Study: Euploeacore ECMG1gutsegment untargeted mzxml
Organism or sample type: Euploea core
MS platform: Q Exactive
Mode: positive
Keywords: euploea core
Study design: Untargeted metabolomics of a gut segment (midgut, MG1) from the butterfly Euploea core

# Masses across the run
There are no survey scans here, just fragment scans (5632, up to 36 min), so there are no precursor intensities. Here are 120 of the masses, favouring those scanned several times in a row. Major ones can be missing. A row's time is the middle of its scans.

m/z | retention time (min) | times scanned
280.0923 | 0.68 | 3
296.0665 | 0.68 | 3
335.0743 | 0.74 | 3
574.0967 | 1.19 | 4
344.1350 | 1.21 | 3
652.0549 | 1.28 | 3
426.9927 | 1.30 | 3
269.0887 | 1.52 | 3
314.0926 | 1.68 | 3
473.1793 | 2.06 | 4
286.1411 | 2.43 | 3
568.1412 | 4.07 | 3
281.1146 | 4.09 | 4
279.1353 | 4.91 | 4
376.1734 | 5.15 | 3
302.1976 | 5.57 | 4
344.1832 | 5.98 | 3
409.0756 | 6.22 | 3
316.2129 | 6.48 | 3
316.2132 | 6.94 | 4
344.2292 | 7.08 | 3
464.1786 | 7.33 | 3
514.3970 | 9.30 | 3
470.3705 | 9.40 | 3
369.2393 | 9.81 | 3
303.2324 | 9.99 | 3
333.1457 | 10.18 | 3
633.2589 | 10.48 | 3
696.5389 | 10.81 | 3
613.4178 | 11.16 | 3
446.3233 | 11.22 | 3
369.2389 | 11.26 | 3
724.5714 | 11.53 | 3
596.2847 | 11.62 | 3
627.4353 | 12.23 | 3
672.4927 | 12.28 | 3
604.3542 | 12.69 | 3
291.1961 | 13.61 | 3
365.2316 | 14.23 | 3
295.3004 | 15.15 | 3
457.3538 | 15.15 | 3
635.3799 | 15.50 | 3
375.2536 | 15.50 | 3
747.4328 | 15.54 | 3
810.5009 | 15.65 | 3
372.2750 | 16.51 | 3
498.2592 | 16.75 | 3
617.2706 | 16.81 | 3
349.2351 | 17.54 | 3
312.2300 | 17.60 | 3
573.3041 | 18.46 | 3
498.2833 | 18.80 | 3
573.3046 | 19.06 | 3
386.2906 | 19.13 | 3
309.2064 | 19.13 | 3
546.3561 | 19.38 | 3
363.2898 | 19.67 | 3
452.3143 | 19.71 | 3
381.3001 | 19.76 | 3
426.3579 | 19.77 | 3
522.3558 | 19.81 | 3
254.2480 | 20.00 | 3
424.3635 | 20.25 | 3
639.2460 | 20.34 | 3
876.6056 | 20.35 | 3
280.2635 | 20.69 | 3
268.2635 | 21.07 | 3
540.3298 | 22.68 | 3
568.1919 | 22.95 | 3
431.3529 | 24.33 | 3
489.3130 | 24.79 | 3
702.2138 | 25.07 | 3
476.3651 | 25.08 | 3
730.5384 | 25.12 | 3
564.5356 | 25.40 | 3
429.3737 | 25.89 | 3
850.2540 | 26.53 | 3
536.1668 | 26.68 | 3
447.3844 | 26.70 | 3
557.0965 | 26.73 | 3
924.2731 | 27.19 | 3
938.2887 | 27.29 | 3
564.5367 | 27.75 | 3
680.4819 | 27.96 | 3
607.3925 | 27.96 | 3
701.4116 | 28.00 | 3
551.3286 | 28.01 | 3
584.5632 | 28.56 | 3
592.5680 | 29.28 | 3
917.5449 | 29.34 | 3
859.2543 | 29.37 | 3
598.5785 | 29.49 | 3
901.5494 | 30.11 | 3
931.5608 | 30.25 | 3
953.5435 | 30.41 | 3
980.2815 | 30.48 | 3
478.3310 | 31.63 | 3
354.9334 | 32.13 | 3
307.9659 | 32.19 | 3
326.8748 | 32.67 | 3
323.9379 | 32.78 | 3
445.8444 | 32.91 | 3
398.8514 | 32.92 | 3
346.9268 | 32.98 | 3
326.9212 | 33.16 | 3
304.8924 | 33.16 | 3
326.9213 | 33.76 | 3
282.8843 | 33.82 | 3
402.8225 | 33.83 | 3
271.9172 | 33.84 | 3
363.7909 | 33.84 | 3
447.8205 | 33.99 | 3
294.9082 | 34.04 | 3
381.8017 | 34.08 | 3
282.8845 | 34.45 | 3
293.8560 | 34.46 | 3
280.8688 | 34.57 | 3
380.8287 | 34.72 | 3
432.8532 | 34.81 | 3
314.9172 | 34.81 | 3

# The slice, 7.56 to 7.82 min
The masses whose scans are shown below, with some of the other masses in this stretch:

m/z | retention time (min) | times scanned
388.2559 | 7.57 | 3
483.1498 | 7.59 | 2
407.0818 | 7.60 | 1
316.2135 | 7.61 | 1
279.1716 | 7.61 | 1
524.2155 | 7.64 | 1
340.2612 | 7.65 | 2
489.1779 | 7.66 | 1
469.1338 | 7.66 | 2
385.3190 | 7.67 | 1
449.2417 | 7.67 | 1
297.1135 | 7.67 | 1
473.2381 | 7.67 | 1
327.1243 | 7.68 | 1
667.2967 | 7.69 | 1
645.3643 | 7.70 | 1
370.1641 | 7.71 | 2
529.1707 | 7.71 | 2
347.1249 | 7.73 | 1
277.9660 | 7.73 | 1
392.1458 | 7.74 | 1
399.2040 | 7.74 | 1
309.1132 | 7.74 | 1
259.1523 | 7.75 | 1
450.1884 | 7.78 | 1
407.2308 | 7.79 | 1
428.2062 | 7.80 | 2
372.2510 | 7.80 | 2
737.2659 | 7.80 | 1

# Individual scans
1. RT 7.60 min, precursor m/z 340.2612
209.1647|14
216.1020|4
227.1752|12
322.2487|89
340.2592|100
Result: [M+H]+ of C18H33N3O3, probably O=C1CCCCCNC(=O)CCCCCNC(=O)CCCCCN1. Estimated probability 0.75. Likely class: Lactams.
Ranked candidates for C18H33N3O3 [M+H]+: 0.75 O=C1CCCCCNC(=O)CCCCCNC(=O)CCCCCN1; 0.25 none of these
Peak assignments: 340.2592 C18H34N3O3+ (precursor); 322.2487 C18H32N3O2+ loss of H2O; 227.1752 C12H23N2O2+ loss of C6H11NO; 209.1647 C12H21N2O+ loss of C6H13NO2

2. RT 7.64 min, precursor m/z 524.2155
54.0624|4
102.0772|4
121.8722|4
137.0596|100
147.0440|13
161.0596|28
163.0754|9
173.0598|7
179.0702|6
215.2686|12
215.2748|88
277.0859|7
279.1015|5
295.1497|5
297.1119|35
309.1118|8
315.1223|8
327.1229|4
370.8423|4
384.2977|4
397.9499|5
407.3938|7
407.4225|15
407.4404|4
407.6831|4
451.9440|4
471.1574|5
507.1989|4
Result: C25H34NO11+; most likely C25H30O11 as [M+NH4]+. No structure assigned. Estimated probability 0.91.
Ranked candidates for C25H30O11 [M+NH4]+: 0.06 COc1cc(C2Oc3c(OC4OC(CO)C(O)C(O)C4O)cc(C=CCO)cc3C2CO)ccc1O; 0.04 COc1cc(C2Oc3cc(C=CCO)ccc3OC2CO)ccc1OC1OC(CO)C(O)C(O)C1O (in silico); 0.90 none of these
Peak assignments: 327.1229 C19H19O5+ loss of C6H15NO6; 315.1223 C18H19O5+; 297.1119 C18H17O4+; 295.1497 C23H19+; 279.1015 C18H15O3+; 277.0859 C18H13O3+; 179.0702 C10H11O3+; 173.0598 C11H9O2+; 163.0754 C10H11O2+; 161.0596 C10H9O2+; 147.0440 C9H7O2+; 137.0596 C8H9O2+

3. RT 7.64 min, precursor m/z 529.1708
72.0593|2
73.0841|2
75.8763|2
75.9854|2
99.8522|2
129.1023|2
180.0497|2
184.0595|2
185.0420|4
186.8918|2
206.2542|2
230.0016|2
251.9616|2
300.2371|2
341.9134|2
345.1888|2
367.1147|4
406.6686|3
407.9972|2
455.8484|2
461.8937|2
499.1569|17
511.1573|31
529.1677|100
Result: Comes out with scan 2, and the two masses fit one molecule, C25H30O11, as [M+NH4]+ there and [M+Na]+ here. The ion is then C25H30NaO11+.
Peak assignments: 529.1677 C25H30NaO11+ (precursor); 511.1573 C25H28NaO10+ loss of H2O; 499.1569 C24H28NaO10+ loss of CH2O; 367.1147 C19H20NaO6+ loss of C6H10O5; 185.0420 C6H10NaO5+

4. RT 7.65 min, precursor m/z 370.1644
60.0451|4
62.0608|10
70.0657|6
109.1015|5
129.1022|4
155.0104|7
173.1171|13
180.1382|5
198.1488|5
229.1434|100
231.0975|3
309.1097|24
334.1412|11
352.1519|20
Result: A weak lead: LPE 9:1;O, C14H28NO8P, [M+H]+. Estimated probability 0.89.
Peak assignments: 352.1519 C14H27NO7P+ loss of H2O; 334.1412 C14H25NO6P+ loss of 2 H2O; 309.1097 C12H22O7P+ loss of C2H7NO; 229.1434 C12H21O4+ loss of C2H8NO4P; 198.1488 C11H20NO2+ loss of C3H9O6P; 180.1382 C11H18NO+; 173.1171 C9H17O3+ loss of C5H12NO5P; 155.0104 C3H8O5P+; 109.1015 C8H13+; 70.0657 C4H8N+; 62.0608 C2H8NO+

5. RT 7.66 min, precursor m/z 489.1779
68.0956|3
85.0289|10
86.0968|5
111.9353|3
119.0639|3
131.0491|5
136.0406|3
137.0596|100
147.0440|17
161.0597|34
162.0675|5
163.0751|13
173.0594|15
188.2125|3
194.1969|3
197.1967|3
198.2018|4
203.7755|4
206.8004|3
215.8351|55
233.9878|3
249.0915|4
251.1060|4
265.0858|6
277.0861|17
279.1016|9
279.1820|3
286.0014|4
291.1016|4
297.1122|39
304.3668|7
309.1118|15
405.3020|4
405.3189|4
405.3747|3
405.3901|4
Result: Appears at about the same time as scan 2, and together they fit one molecule, C25H30O11, as [M+NH4]+ there and [M+H-H2O]+ here. That would make the ion C25H29O10+.
Peak assignments: 309.1118 C19H17O4+ loss of C6H12O6; 297.1122 C18H17O4+ loss of C7H12O6; 279.1016 C18H15O3+; 277.0861 C18H13O3+; 265.0858 C17H13O3+; 251.1060 C17H15O2+; 249.0915 C17H13O2+; 173.0594 C11H9O2+; 163.0751 C10H11O2+; 161.0597 C10H9O2+; 147.0440 C9H7O2+; 137.0596 C8H9O2+; 131.0491 C9H7O+; 85.0289 C4H5O2+

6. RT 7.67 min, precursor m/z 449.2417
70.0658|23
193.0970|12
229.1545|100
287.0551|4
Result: C22H33N4O6+; most likely C22H32N4O6 as [M+H]+. No structure assigned. Estimated probability 0.95. Likely class: Polypeptides.
Peak assignments: 229.1545 C11H21N2O3+; 193.0970 C10H13N2O2+; 70.0658 C4H8N+

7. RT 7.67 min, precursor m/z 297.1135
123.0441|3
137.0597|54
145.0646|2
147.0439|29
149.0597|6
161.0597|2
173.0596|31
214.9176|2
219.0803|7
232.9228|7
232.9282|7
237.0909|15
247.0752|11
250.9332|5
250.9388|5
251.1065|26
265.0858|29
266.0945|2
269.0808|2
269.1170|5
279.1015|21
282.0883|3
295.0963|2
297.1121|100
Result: Ion formula C18H17O4+; adduct and structure open. Estimated probability 1.00.
Peak assignments: 297.1121 C18H17O4+ (precursor); 279.1015 C18H15O3+ loss of H2O; 269.1170 C17H17O3+ loss of CO; 269.0808 C16H13O4+ loss of C2H4; 265.0858 C17H13O3+ loss of CH4O; 251.1065 C17H15O2+ loss of CH2O2; 247.0752 C17H11O2+; 237.0909 C16H13O2+ loss of C2H4O2; 219.0803 C16H11O+ loss of C2H6O3; 173.0596 C11H9O2+ loss of C7H8O2; 149.0597 C9H9O2+ loss of C9H8O2; 147.0439 C9H7O2+ loss of C9H10O2; 137.0597 C8H9O2+ loss of C10H8O2; 123.0441 C7H7O2+ loss of C11H10O2

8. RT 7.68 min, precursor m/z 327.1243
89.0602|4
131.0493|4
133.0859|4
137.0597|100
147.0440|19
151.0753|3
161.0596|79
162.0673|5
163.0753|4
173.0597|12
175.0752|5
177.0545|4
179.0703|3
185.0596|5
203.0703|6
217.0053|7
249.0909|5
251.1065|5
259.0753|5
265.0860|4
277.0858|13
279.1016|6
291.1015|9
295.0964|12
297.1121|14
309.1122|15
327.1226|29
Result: Ion formula C19H19O5+; adduct and structure open. Estimated probability 1.00.
Ranked candidates: 0.19 COc1cc(C2Oc3ccc(C=CC=O)cc3C2CO)ccc1O as [M+H]+; 0.06 COc1cc(C2Oc3c(O)cc(C=CCO)cc3C2CO)ccc1O as [M+H-H2O]+; 0.75 none of these
Peak assignments: 327.1226 C19H19O5+ (precursor); 309.1122 C19H17O4+ loss of H2O; 297.1121 C18H17O4+ loss of CH2O; 295.0964 C18H15O4+ loss of CH4O; 291.1015 C19H15O3+ loss of 2 H2O; 279.1016 C18H15O3+ loss of CH4O2; 277.0858 C18H13O3+; 265.0860 C17H13O3+ loss of C2H6O2; 259.0753 C18H11O2+; 251.1065 C17H15O2+ loss of C2H4O3; 249.0909 C17H13O2+ loss of C2H6O3; 203.0703 C12H11O3+ loss of C7H8O2; 185.0596 C12H9O2+ loss of C7H10O3; 177.0545 C10H9O3+ loss of C9H10O2; 175.0752 C11H11O2+ loss of C8H8O3; 173.0597 C11H9O2+ loss of C8H10O3; 163.0753 C10H11O2+ loss of C9H8O3; 161.0596 C10H9O2+ loss of C9H10O3; 147.0440 C9H7O2+ loss of C10H12O3; 137.0597 C8H9O2+ loss of C11H10O3; 131.0493 C9H7O+ loss of C10H12O4

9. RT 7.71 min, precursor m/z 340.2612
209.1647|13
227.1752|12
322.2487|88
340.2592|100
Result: [M+H]+ of C18H33N3O3, probably O=C1CCCCCNC(=O)CCCCCNC(=O)CCCCCN1. Estimated probability 0.75.
Ranked candidates for C18H33N3O3 [M+H]+: 0.75 O=C1CCCCCNC(=O)CCCCCNC(=O)CCCCCN1; 0.25 none of these
Peak assignments: 340.2592 C18H34N3O3+ (precursor); 322.2487 C18H32N3O2+ loss of H2O; 227.1752 C12H23N2O2+ loss of C6H11NO; 209.1647 C12H21N2O+ loss of C6H13NO2

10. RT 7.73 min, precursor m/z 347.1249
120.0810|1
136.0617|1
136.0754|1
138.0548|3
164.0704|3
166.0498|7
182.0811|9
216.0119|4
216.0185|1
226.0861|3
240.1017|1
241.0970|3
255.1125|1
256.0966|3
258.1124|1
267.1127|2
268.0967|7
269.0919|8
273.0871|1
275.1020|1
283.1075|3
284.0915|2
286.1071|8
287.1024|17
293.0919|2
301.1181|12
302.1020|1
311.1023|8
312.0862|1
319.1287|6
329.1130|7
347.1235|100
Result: C17H19N2O6+; most likely C17H18N2O6 as [M+H]+. No structure assigned. Estimated probability 0.79.
Peak assignments: 347.1235 C17H19N2O6+ (precursor); 329.1130 C17H17N2O5+ loss of H2O; 319.1287 C16H19N2O5+ loss of CO; 312.0862 C17H14NO5+ loss of H2O + NH3; 311.1023 C17H15N2O4+ loss of 2 H2O; 302.1020 C16H16NO5+ loss of CH3NO; 301.1181 C16H17N2O4+ loss of CH2O2; 293.0919 C17H13N2O3+ loss of 3 H2O; 287.1024 C15H15N2O4+ loss of C2H4O2; 286.1071 C16H16NO4+ loss of CH3NO2; 284.0915 C16H14NO4+ loss of CH5NO2; 283.1075 C16H15N2O3+ loss of CH2O2 + H2O; 275.1020 C14H15N2O4+ loss of C3H4O2; 269.0919 C15H13N2O3+ loss of C2H6O3; 268.0967 C16H14NO3+ loss of CH5NO3; 267.1127 C16H15N2O2+ loss of CH4O4; 258.1124 C15H16NO3+ loss of C2H3NO3; 256.0966 C15H14NO3+ loss of C2H5NO3; 255.1125 C15H15N2O2+ loss of C2H4O4; 241.0970 C14H13N2O2+ loss of C3H6O4; 240.1017 C15H14NO2+ loss of C2H5NO4; 226.0861 C14H12NO2+ loss of C3H7NO4; 182.0811 C9H12NO3+ loss of C8H7NO3; 166.0498 C8H8NO3+ loss of C9H11NO3; 164.0704 C9H10NO2+ loss of C8H9NO4; 138.0548 C7H8NO2+

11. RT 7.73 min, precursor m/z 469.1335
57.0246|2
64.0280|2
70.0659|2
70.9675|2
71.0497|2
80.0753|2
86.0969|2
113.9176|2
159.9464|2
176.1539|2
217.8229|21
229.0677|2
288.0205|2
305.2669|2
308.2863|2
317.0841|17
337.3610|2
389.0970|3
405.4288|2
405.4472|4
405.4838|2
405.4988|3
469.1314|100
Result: By mass alone: 86.0969 C5H12N+, 71.0497 C4H7O+, 70.0659 C4H8N+.

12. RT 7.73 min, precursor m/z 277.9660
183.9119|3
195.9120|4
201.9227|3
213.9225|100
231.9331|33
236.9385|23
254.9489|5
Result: Reads as inorganic or metal-containing ion. Estimated probability 0.80.

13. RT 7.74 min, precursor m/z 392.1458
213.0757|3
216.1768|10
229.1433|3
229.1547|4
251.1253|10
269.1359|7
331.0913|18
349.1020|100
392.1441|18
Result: Elutes with scan 4, and the two masses fit one molecule, C14H28NO8P, as [M+H]+ there and [M+Na]+ here. Without that clue: [M+Na]+ of C14H28NO8P; a weak lead is CCCCCCC(=O)OCC(COP(=O)(O)OCCN)OC(C)=O or something close to it. Estimated probability 0.51. Likely class: Glycerophospholipids. This ion alone may not settle the call.
Peak assignments: 392.1441 C14H28NNaO8P+ (precursor); 349.1020 C12H23NaO8P+ loss of C2H5N; 331.0913 C12H21NaO7P+ loss of C2H7NO; 269.1359 C12H22NaO5+ loss of C2H6NO3P; 251.1253 C12H20NaO4+ loss of C2H8NO4P

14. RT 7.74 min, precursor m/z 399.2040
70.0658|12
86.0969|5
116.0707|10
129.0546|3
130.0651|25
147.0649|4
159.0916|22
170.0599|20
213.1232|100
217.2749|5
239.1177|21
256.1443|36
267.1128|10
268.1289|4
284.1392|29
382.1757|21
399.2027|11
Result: Likely NC(Cc1c[nH]c2ccccc12)C(=O)N1CCCC1C(=O)N1CCCC1C(=O)O or a close isomer (C21H26N4O4, [M+H]+). Estimated probability 0.74. Likely class: Polypeptides.
Peak assignments: 399.2027 C21H27N4O4+ (precursor); 382.1757 C21H24N3O4+ loss of NH3; 284.1392 C16H18N3O2+ loss of C5H9NO2; 268.1289 C12H18N3O4+ loss of C9H9N; 267.1128 C16H15N2O2+ loss of C5H12N2O2; 256.1443 C15H18N3O+ loss of C6H9NO3; 239.1177 C15H15N2O+ loss of C6H12N2O3; 213.1232 C10H17N2O3+ loss of C11H10N2O; 170.0599 C11H8NO+; 159.0916 C10H11N2+; 130.0651 C9H8N+; 116.0707 C5H10NO2+; 86.0969 C5H12N+; 70.0658 C4H8N+

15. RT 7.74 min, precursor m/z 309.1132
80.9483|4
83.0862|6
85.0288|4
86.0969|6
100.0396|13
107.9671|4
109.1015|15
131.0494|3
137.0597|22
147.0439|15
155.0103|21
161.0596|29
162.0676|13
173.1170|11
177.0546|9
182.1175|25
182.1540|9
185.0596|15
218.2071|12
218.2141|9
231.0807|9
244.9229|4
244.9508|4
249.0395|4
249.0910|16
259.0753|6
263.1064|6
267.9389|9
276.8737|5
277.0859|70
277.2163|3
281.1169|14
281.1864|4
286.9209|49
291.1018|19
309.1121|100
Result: Ion formula C19H17O4+; adduct and structure open. Estimated probability 0.91.
Peak assignments: 309.1121 C19H17O4+ (precursor); 291.1018 C19H15O3+ loss of H2O; 281.1169 C18H17O3+ loss of CO; 277.0859 C18H13O3+ loss of CH4O; 263.1064 C18H15O2+ loss of CH2O2; 259.0753 C18H11O2+; 249.0910 C17H13O2+ loss of C2H4O2; 231.0807 C17H11O+ loss of C2H6O3; 185.0596 C12H9O2+ loss of C7H8O2; 177.0546 C10H9O3+ loss of C9H8O; 162.0676 C10H10O2+•; 161.0596 C10H9O2+ loss of C9H8O2; 147.0439 C9H7O2+ loss of C10H10O2; 137.0597 C8H9O2+ loss of C11H8O2; 131.0494 C9H7O+ loss of C10H10O3; 85.0288 C4H5O2+

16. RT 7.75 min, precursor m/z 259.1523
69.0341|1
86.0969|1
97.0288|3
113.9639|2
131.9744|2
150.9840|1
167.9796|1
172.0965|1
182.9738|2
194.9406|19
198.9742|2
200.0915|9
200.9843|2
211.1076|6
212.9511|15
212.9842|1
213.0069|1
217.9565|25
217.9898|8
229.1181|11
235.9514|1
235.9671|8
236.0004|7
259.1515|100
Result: By mass alone: 86.0969 C5H12N+.

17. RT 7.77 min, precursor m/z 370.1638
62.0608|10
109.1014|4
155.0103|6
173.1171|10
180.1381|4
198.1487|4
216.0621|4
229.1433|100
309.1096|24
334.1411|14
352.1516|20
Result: C14H29NO8P+; most likely C14H28NO8P as [M+H]+. No structure assigned. Estimated probability 0.97. Likely class: Glycerophospholipids.
Peak assignments: 352.1516 C14H27NO7P+ loss of H2O; 334.1411 C14H25NO6P+ loss of 2 H2O; 309.1096 C12H22O7P+ loss of C2H7NO; 229.1433 C12H21O4+ loss of C2H8NO4P; 198.1487 C11H20NO2+ loss of C3H9O6P; 180.1381 C11H18NO+; 173.1171 C9H17O3+ loss of C5H12NO5P; 155.0103 C3H8O5P+; 62.0608 C2H8NO+

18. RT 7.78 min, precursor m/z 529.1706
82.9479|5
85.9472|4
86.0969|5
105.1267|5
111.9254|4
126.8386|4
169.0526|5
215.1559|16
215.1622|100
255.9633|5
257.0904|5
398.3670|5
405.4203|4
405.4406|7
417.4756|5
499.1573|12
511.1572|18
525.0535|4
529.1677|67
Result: Appears at about the same time as scan 2, and the two masses fit one molecule, C25H30O11, as [M+NH4]+ there and [M+Na]+ here. Without that clue: By mass alone: 86.0969 C5H12N+. Tentative formulas, best first: C26H24F3N4O5+, score 0.22.

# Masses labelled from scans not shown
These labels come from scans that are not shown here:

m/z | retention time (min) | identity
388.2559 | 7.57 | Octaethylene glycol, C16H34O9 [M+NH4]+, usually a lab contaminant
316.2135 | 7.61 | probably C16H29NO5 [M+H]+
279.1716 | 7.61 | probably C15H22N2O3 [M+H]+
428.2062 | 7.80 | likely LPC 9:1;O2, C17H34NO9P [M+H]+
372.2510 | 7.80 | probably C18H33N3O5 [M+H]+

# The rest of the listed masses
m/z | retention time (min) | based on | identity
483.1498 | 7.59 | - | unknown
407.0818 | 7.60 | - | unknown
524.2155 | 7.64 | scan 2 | probably C25H30O11 [M+NH4]+
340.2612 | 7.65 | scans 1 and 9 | likely O=C1CCCCCNC(=O)CCCCCNC(=O)CCCCCN1, C18H33N3O3 [M+H]+, usually a lab contaminant
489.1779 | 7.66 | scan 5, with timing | probably [M+H-H2O]+ of the molecule that gives 524.2155 (C25H30O11)
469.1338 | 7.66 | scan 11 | unknown
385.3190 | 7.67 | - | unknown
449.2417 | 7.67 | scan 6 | probably C22H32N4O6 [M+H]+
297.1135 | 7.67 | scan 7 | C18H17O4+
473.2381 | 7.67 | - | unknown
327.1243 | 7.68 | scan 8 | C19H19O5+
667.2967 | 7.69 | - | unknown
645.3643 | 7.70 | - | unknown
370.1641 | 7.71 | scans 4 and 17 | tentatively LPE 9:1;O, C14H28NO8P [M+H]+
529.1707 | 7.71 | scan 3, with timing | probably [M+Na]+ of the molecule that gives 524.2155 (C25H30O11)
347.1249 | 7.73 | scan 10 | probably C17H18N2O6 [M+H]+
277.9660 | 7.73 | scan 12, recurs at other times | probably an inorganic or metal-containing ion (perhaps background, or a peak's tail)
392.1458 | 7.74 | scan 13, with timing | tentatively CCCCCCC(=O)OCC(COP(=O)(O)OCCN)OC(C)=O or an isomer, C14H28NO8P [M+Na]+, often an added standard, though it may just be [M+Na]+ of the molecule that gives 370.1641 (tentatively LPE 9:1;O)
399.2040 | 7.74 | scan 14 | likely NC(Cc1c[nH]c2ccccc12)C(=O)N1CCCC1C(=O)N1CCCC1C(=O)O or an isomer, C21H26N4O4 [M+H]+
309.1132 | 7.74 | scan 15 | C19H17O4+
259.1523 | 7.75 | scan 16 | unknown
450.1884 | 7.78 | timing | probably [M+Na]+ of the molecule that gives 428.2062 (likely LPC 9:1;O2)
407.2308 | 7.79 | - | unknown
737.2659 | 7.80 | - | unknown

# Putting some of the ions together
- At 7.64 min, 3 masses probably come from one molecule, C25H30O11: 524.2155 [M+NH4]+, 529.1707 [M+Na]+ and 489.1779 [M+H-H2O]+.
- At 7.80 min, 2 masses probably come from one molecule, likely LPC 9:1;O2 (C17H34NO9P): 428.2062 [M+H]+ and 450.1884 [M+Na]+.